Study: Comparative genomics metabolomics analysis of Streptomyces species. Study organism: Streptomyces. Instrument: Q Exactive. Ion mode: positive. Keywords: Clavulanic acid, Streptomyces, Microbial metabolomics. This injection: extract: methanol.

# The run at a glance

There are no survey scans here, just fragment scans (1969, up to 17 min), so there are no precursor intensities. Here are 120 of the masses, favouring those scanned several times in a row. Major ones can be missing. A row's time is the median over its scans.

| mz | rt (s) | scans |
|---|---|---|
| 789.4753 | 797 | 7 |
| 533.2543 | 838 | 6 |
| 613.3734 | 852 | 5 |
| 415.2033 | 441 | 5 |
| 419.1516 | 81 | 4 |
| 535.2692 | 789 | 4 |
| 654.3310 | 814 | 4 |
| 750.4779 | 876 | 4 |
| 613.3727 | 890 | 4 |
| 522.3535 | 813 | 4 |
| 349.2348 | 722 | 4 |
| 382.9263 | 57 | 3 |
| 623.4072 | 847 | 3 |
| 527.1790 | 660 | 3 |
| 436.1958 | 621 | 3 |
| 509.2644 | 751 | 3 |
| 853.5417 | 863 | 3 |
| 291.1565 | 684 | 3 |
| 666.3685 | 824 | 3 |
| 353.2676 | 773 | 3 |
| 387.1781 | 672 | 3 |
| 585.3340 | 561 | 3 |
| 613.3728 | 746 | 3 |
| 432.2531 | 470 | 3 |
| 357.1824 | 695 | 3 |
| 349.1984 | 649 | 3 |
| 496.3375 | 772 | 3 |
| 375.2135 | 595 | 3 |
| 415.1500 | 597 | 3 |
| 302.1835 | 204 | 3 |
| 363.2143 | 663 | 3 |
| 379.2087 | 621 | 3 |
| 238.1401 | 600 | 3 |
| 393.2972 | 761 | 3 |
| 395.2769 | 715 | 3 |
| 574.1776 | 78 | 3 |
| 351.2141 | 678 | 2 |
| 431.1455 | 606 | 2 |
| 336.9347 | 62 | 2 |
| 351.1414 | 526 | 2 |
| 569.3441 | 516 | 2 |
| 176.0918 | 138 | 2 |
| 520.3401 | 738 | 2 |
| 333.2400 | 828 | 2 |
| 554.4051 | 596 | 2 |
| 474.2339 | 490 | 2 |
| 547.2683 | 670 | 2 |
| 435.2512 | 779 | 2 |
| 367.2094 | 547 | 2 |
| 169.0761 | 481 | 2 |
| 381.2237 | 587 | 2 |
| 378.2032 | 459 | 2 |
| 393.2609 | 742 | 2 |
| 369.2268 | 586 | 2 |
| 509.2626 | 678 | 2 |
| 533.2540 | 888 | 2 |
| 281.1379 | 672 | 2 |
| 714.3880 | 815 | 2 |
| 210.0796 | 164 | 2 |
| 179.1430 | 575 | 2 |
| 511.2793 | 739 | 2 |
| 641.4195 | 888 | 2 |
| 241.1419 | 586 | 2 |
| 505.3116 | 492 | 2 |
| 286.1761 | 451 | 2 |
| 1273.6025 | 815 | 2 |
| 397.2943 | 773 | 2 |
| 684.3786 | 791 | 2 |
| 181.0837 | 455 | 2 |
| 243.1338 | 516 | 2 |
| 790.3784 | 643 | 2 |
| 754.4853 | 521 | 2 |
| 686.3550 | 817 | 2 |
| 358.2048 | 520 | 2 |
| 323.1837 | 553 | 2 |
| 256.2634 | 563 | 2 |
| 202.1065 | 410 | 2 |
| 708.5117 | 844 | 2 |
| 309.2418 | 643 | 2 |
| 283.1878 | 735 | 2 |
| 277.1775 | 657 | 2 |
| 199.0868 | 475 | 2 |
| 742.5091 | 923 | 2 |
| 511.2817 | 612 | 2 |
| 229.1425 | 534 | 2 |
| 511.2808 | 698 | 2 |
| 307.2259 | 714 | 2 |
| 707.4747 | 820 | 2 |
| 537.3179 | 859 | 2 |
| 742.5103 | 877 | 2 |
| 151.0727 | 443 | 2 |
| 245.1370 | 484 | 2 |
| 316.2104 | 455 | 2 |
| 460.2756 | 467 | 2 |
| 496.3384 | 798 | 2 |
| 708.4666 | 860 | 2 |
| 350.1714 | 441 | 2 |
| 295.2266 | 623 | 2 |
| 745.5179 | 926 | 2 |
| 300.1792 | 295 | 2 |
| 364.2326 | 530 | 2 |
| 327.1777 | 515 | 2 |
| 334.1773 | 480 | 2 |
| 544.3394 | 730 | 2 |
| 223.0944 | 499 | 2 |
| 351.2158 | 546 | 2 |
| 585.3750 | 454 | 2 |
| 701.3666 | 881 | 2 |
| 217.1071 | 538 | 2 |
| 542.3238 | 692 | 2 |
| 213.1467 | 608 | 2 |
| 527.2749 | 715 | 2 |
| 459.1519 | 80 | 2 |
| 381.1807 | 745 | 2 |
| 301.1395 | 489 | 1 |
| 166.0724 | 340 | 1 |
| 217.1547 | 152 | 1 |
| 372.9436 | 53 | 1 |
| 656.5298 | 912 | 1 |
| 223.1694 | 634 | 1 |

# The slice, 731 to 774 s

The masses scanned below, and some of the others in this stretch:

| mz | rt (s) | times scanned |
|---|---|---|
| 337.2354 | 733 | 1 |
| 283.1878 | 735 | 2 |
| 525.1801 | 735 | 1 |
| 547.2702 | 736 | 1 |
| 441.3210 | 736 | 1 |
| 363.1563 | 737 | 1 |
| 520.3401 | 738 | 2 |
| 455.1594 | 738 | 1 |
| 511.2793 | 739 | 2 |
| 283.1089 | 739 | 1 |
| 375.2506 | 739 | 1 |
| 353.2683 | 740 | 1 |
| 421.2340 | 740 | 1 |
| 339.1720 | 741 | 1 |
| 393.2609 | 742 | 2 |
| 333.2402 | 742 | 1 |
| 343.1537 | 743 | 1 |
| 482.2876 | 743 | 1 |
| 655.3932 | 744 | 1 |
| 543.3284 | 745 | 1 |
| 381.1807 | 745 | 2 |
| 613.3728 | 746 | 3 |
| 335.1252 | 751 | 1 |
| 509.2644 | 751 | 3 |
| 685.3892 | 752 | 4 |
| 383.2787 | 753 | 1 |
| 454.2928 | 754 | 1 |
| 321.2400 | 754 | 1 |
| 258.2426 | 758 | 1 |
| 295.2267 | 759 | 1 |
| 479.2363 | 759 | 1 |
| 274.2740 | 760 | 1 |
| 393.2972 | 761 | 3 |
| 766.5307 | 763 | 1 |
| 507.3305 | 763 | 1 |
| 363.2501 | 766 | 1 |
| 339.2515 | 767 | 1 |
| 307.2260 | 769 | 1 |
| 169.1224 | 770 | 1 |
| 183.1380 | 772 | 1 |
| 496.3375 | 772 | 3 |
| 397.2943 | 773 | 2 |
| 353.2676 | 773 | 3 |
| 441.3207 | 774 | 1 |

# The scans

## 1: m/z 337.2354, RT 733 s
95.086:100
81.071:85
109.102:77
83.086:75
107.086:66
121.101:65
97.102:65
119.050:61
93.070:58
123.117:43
Tentative composition C18H34NaO4+. This ion alone may not settle the call.
Peak assignments: 81.071 C6H9+; 83.086 C6H11+; 93.070 C7H9+; 95.086 C7H11+; 97.102 C7H13+; 107.086 C8H11+; 109.102 C8H13+; 119.050 C8H7O+; 121.101 C9H13+; 123.117 C9H15+

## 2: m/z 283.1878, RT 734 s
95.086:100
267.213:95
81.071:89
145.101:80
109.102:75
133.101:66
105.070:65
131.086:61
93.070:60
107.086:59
Small ions: 81.071 C6H9+. No confident formula. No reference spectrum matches.

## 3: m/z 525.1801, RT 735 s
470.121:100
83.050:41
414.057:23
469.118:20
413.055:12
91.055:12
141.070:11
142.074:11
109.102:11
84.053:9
Precursor loses C4H8 to 469.118. Small ions: 141.070 C11H9+, 109.102 C8H13+, 91.055 C7H7+, 83.050 C5H7O+. No confident formula. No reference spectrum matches.

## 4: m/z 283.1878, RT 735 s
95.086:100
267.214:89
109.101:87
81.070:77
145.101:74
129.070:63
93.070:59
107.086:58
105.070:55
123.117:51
Small ions: 81.070 C6H9+. No confident formula. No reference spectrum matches.

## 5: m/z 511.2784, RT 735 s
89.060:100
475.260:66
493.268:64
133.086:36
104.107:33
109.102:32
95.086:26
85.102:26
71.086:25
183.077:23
Tentative composition C24H39N4O8+. A better scan would help confirm this.
Peak assignments: 71.086 C5H11+; 85.102 C6H13+; 89.060 C4H9O2+; 95.086 C7H11+; 104.107 C5H14NO+; 109.102 C8H13+; 133.086 C6H13O3+; 183.077 C8H11N2O3+; 493.268 C24H37N4O7+

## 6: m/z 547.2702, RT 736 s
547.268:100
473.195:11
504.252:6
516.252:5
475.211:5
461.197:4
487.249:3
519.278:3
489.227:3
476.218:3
No confident formula. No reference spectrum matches.

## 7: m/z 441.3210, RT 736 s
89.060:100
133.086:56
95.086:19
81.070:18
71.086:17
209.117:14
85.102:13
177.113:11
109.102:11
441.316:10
C25H45O6+; most likely C25H44O6 as [M+H]+. No structure assigned.
Peak assignments: 71.086 C5H11+; 81.070 C6H9+; 85.102 C6H13+; 95.086 C7H11+; 109.102 C8H13+; 209.117 C12H17O3+
Candidates for C25H44O6 [M+H]+, with the chance of each: 47% CCCCCCCCCc1ccc(OCCOCCOCCOCCOCCO)cc1; 4% CCCCCCCCCc1ccccc1OCCOCCOCCOCCOCCO; 49% other

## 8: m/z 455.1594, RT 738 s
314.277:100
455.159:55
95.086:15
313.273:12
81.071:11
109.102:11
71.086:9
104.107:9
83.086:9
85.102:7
Tentative composition C19H27N4O7S+. This spectrum alone may not be enough to confirm it. Much of the strong signal is not assigned to this ion.

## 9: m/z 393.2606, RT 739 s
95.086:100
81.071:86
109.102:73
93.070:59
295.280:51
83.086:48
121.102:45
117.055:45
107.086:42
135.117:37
Small ions: 135.117 C10H15+, 121.102 C9H13+, 117.055 C5H9O3+, 109.102 C8H13+, 107.086 C8H11+, 95.086 C7H11+, 93.070 C7H9+, 83.086 C6H11+, 81.071 C6H9+. No confident formula. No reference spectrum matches.

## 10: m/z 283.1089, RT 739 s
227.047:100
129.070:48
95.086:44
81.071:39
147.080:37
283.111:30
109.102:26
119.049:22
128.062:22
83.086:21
Precursor loses C4H8 to 227.047. Small ions: 129.070 C10H9+, 109.102 C8H13+, 95.086 C7H11+, 83.086 C6H11+, 81.071 C6H9+. Ranked ion formulas (unconfirmed): C14H20O4P+ 0.42. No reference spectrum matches.

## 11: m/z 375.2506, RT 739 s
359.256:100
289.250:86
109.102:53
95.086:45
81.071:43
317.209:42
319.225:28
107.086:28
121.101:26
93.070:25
Tentative composition C21H36NaO4+.
Peak assignments: 81.071 C6H9+; 93.070 C7H9+; 95.086 C7H11+; 107.086 C8H11+; 109.102 C8H13+; 121.101 C9H13+; 289.250 C18H34NaO+; 317.209 C18H30NaO3+; 319.225 C18H32NaO3+

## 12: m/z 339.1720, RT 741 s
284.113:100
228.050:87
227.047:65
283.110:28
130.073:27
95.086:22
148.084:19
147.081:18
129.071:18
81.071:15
Precursor loses C4H8 to 283.110. Small ions: 95.086 C7H11+. No confident formula. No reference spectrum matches.

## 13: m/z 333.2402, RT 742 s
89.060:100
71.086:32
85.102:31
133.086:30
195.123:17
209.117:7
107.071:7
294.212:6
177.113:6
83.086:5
Small ions: 133.086 C6H13O3+, 107.071 C4H11O3+, 89.060 C4H9O2+, 85.102 C6H13+, 83.086 C6H11+. Often a marker: 133.086 (polyethylene glycol unit), 89.060 (polyethylene glycol unit); isomers are possible. No confident formula. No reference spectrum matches.

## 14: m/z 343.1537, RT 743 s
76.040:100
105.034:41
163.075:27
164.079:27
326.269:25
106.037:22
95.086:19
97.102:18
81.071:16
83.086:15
Tentative composition C20H23O5+.
Peak assignments: 81.071 C6H9+; 83.086 C6H11+; 95.086 C7H11+; 97.102 C7H13+; 105.034 C7H5O+; 163.075 C10H11O2+

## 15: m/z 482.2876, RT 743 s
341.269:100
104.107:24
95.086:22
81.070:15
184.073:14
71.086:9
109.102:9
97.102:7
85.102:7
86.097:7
Composition C22H45NO8P+; not identified further. Class: Glycerophospholipids. A better scan would help confirm this.
Peak assignments: 71.086 C5H11+; 81.070 C6H9+; 85.102 C6H13+; 86.097 C5H12N+; 95.086 C7H11+; 97.102 C7H13+; 104.107 C5H14NO+; 109.102 C8H13+; 184.073 C5H15NO4P+; 341.269 C20H37O4+

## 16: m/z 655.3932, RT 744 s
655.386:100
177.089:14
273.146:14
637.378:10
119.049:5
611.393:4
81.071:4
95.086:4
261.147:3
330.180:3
Small ions: 95.086 C7H11+, 81.071 C6H9+. No confident formula. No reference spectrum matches.

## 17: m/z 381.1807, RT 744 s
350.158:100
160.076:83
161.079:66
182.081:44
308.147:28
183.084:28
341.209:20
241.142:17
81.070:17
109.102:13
Tentative composition C22H25N2O4+. Much of the strong signal is not assigned to this ion.

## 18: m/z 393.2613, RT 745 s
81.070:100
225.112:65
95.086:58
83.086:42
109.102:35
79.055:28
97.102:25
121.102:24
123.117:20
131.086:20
Tentative composition C21H38NaO5+. This spectrum alone may not be enough to confirm it.
Peak assignments: 79.055 C6H7+; 81.070 C6H9+; 83.086 C6H11+; 95.086 C7H11+; 97.102 C7H13+; 109.102 C8H13+; 121.102 C9H13+; 123.117 C9H15+; 131.086 C10H11+; 225.112 C12H17O4+

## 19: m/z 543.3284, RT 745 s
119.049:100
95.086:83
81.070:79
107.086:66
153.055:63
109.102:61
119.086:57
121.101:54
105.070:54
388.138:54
Tentative composition C30H48NaO7+. This ion alone may not settle the call.
Peak assignments: 81.070 C6H9+; 95.086 C7H11+; 105.070 C8H9+; 107.086 C8H11+; 109.102 C8H13+; 119.049 C8H7O+; 119.086 C9H11+; 121.101 C9H13+; 153.055 C8H9O3+

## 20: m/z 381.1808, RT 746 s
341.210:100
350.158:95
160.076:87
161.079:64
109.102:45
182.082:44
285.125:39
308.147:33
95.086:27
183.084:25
Tentative composition C22H25N2O4+.

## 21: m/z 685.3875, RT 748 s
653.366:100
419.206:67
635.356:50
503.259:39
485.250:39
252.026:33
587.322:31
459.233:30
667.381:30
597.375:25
No confident formula. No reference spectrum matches.

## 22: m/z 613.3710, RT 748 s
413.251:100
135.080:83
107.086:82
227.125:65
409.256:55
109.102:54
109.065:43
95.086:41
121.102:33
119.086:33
Tentative composition C36H53O8+.
Peak assignments: 95.086 C7H11+; 107.086 C8H11+; 109.065 C7H9O+; 109.102 C8H13+; 119.086 C9H11+; 121.102 C9H13+; 135.080 C9H11O+

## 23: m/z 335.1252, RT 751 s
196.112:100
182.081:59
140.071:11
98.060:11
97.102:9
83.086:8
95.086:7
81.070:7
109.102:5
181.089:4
Small ions: 140.071 C7H10NO2+, 109.102 C8H13+, 98.060 C5H8NO+, 97.102 C7H13+, 95.086 C7H11+, 83.086 C6H11+, 81.070 C6H9+. No confident formula. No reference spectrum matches.

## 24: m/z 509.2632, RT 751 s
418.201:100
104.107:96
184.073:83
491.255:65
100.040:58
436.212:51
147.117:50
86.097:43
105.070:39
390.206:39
Precursor loses C3H9NO2 to 418.201. Small ions: 147.117 C11H15+, 105.070 C8H9+, 104.107 C5H14NO+, 100.040 C4H6NO2+, 86.097 C5H12N+. Often a marker: 104.107 (choline); isomers are possible. Ranked ion formulas (unconfirmed): C29H37N2O6+ 0.26. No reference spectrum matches.

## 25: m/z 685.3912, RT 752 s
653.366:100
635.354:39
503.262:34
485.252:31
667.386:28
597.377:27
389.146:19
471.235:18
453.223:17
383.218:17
C37H58NaO10+; most likely C37H58O10 as [M+Na]+. No structure assigned.
Peak assignments: 389.146 C17H25O10+; 471.235 C25H36NaO7+; 485.252 C26H38NaO7+; 503.262 C26H40NaO8+; 597.377 C34H54NaO7+; 653.366 C36H54NaO9+

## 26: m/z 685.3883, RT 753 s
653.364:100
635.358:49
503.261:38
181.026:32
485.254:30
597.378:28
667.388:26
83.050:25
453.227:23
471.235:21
Precursor loses CH4O to 653.364. No confident formula. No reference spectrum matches.

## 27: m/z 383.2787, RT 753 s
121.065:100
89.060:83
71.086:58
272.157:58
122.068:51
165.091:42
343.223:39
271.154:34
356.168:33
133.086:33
Small ions: 133.086 C6H13O3+, 121.065 C8H9O+, 89.060 C4H9O2+. Often a marker: 133.086 (polyethylene glycol unit), 89.060 (polyethylene glycol unit); isomers are possible. No confident formula. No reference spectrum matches.

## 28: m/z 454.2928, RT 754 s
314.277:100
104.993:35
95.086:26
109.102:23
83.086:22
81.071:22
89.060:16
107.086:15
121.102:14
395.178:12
Tentative composition C21H45NO7P+. Class: Glycerophospholipids.
Peak assignments: 81.071 C6H9+; 83.086 C6H11+; 89.060 C4H9O2+; 95.086 C7H11+; 107.086 C8H11+; 109.102 C8H13+; 121.102 C9H13+

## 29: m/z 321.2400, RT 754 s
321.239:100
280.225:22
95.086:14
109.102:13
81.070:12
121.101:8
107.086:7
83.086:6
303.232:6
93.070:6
Tentative composition C18H34NaO3+. This spectrum alone may not be enough to confirm it.
Peak assignments: 81.070 C6H9+; 83.086 C6H11+; 93.070 C7H9+; 95.086 C7H11+; 107.086 C8H11+; 109.102 C8H13+; 121.101 C9H13+; 321.239 C18H34NaO3+ precursor

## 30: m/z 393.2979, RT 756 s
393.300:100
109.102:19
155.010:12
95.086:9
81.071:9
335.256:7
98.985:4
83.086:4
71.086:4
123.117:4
Tentative composition C22H42NaO4+.
Peak assignments: 71.086 C5H11+; 81.071 C6H9+; 83.086 C6H11+; 95.086 C7H11+; 109.102 C8H13+; 123.117 C9H15+; 335.256 C19H36NaO3+; 393.300 C22H42NaO4+ precursor

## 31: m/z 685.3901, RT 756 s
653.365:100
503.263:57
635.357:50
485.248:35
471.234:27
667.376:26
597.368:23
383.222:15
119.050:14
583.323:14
C37H58NaO10+; most likely C37H58O10 as [M+Na]+. No structure assigned.
Peak assignments: 119.050 C8H7O+; 383.222 C24H31O4+; 503.263 C26H40NaO8+; 653.365 C36H54NaO9+

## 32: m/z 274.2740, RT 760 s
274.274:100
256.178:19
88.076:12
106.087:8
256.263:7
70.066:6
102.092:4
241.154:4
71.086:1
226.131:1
Composition C16H36NO2+; not identified further.
Peak assignments: 70.066 C4H8N+; 71.086 C5H11+; 88.076 C4H10NO+; 102.092 C5H12NO+; 106.087 C4H12NO2+; 256.263 C16H34NO+; 274.274 C16H36NO2+ precursor

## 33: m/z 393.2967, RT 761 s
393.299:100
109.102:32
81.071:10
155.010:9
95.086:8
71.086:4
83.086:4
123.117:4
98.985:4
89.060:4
Tentative composition C22H42NaO4+.
Peak assignments: 71.086 C5H11+; 81.071 C6H9+; 83.086 C6H11+; 95.086 C7H11+; 109.102 C8H13+; 123.117 C9H15+; 393.299 C22H42NaO4+ precursor

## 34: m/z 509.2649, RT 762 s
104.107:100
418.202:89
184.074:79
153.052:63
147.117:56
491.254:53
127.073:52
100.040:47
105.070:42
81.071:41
Precursor loses C3H9NO2 to 418.202. Small ions: 147.117 C11H15+, 105.070 C8H9+, 104.107 C5H14NO+, 100.040 C4H6NO2+, 81.071 C6H9+. Often a marker: 104.107 (choline); isomers are possible. No confident formula. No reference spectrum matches.

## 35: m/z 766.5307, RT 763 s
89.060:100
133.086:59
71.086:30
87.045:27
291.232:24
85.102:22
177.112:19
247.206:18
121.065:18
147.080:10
[M+NH4]+ of C39H72O13; a weak lead is CCCCCCCCCc1ccc(OCCOCCOCCOCCOCCOCCOCCOCCOCCOCCOCCOCCO)cc1 or something close to it.
Peak assignments: 71.086 C5H11+; 85.102 C6H13+; 87.045 C4H7O2+; 89.060 C4H9O2+; 121.065 C8H9O+; 133.086 C6H13O3+; 147.080 C10H11O+; 177.112 C8H17O4+; 247.206 C17H27O+; 291.232 C19H31O2+
Candidates for C39H72O13 [M+NH4]+, with the chance of each: 33% CCCCCCCCCc1ccc(OCCOCCOCCOCCOCCOCCOCCOCCOCCOCCOCCOCCO)cc1; 4% CCCCCCC(C)(C)c1ccc(OCCOCCOCCOCCOCCOCCOCCOCCOCCOCCOCCOCCO)cc1; 63% other

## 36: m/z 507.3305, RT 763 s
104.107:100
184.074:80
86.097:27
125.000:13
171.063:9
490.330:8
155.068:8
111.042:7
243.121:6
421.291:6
Small ions: 104.107 C5H14NO+, 86.097 C5H12N+. Often a marker: 104.107 (choline); isomers are possible. No confident formula. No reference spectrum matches.

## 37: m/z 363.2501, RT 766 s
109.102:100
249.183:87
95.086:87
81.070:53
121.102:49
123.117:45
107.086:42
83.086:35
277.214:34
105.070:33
Small ions: 123.117 C9H15+, 121.102 C9H13+, 109.102 C8H13+, 107.086 C8H11+, 105.070 C8H9+, 95.086 C7H11+, 83.086 C6H11+, 81.070 C6H9+. Ranked ion formulas (unconfirmed): C20H34F3O2+ 0.20. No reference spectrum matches. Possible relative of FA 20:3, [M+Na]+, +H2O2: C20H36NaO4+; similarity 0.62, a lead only.

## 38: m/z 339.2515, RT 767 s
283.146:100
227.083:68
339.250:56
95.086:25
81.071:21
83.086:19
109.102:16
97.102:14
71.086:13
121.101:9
Small ions: 121.101 C9H13+, 109.102 C8H13+, 97.102 C7H13+, 95.086 C7H11+, 83.086 C6H11+, 81.071 C6H9+. No confident formula. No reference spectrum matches.

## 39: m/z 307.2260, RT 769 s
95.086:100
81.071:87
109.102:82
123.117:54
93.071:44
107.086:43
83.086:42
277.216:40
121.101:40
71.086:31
Tentative composition C19H31O3+. A better scan would help confirm this.
Peak assignments: 71.086 C5H11+; 81.071 C6H9+; 83.086 C6H11+; 93.071 C7H9+; 95.086 C7H11+; 107.086 C8H11+; 109.102 C8H13+; 121.101 C9H13+; 123.117 C9H15+; 277.216 C18H29O2+

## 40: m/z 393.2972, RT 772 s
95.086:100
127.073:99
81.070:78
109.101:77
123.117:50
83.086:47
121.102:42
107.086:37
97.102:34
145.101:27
Tentative composition C22H42NaO4+.
Peak assignments: 81.070 C6H9+; 83.086 C6H11+; 95.086 C7H11+; 97.102 C7H13+; 107.086 C8H11+; 109.101 C8H13+; 121.102 C9H13+; 123.117 C9H15+; 127.073 C5H12NaO2+; 145.101 C11H13+

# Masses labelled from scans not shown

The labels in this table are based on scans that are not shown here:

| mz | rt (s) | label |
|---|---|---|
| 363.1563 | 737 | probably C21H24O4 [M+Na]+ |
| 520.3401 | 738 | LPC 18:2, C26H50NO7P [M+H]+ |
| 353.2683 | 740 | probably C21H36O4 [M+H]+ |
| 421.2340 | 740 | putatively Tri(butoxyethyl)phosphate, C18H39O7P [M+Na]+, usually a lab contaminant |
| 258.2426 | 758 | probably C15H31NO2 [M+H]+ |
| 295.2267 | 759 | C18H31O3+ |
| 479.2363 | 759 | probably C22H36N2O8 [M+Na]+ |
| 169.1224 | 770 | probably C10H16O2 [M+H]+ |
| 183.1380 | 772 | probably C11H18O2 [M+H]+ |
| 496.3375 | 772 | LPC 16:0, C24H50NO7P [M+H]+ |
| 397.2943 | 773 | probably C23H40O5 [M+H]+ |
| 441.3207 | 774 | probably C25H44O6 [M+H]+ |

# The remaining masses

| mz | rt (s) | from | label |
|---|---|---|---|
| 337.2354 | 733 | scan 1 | tentatively C18H34NaO4+ |
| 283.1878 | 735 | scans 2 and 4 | unknown |
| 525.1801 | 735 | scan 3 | unknown |
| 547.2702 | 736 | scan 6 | unknown |
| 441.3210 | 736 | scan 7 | probably C25H44O6 [M+H]+ |
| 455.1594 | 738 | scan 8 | tentatively C19H27N4O7S+ (the spectrum may be mixed) |
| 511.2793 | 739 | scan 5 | tentatively C24H39N4O8+ |
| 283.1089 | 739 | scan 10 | unknown |
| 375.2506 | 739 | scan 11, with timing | probably [M+Na]+ of the molecule that gives 353.2683 (C21H36O4) |
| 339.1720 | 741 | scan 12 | unknown |
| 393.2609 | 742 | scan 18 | tentatively C21H38NaO5+ |
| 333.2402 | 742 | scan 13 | unknown |
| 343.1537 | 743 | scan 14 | tentatively C20H23O5+ |
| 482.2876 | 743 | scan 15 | probably C22H45NO8P+ |
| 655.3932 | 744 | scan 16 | unknown |
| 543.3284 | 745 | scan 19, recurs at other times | tentatively C30H48NaO7+ (perhaps background, or a peak's tail) |
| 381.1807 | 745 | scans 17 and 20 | tentatively C22H25N2O4+ (the spectrum may be mixed) |
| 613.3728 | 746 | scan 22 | tentatively C36H53O8+ |
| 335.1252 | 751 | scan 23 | unknown |
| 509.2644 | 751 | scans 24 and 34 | unknown |
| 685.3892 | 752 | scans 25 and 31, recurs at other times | probably C37H58O10 [M+Na]+ (perhaps background, or a peak's tail) |
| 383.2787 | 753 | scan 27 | unknown |
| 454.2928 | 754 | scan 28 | tentatively C21H45NO7P+ |
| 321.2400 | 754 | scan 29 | tentatively C18H34NaO3+ |
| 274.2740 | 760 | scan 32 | C16H36NO2+ |
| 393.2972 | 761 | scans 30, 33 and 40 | tentatively C22H42NaO4+ |
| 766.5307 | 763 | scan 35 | tentatively CCCCCCCCCc1ccc(OCCOCCOCCOCCOCCOCCOCCOCCOCCOCCOCCOCCO)cc1 or an isomer, C39H72O13 [M+NH4]+, usually a lab contaminant |
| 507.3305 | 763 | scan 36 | unknown |
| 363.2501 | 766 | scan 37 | unknown |
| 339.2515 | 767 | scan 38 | unknown |
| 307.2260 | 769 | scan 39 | tentatively C19H31O3+ |
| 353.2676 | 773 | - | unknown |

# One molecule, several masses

- At 740 s, 2 masses probably come from one molecule, C21H36O4: 353.2683 [M+H]+ and 375.2506 [M+Na]+.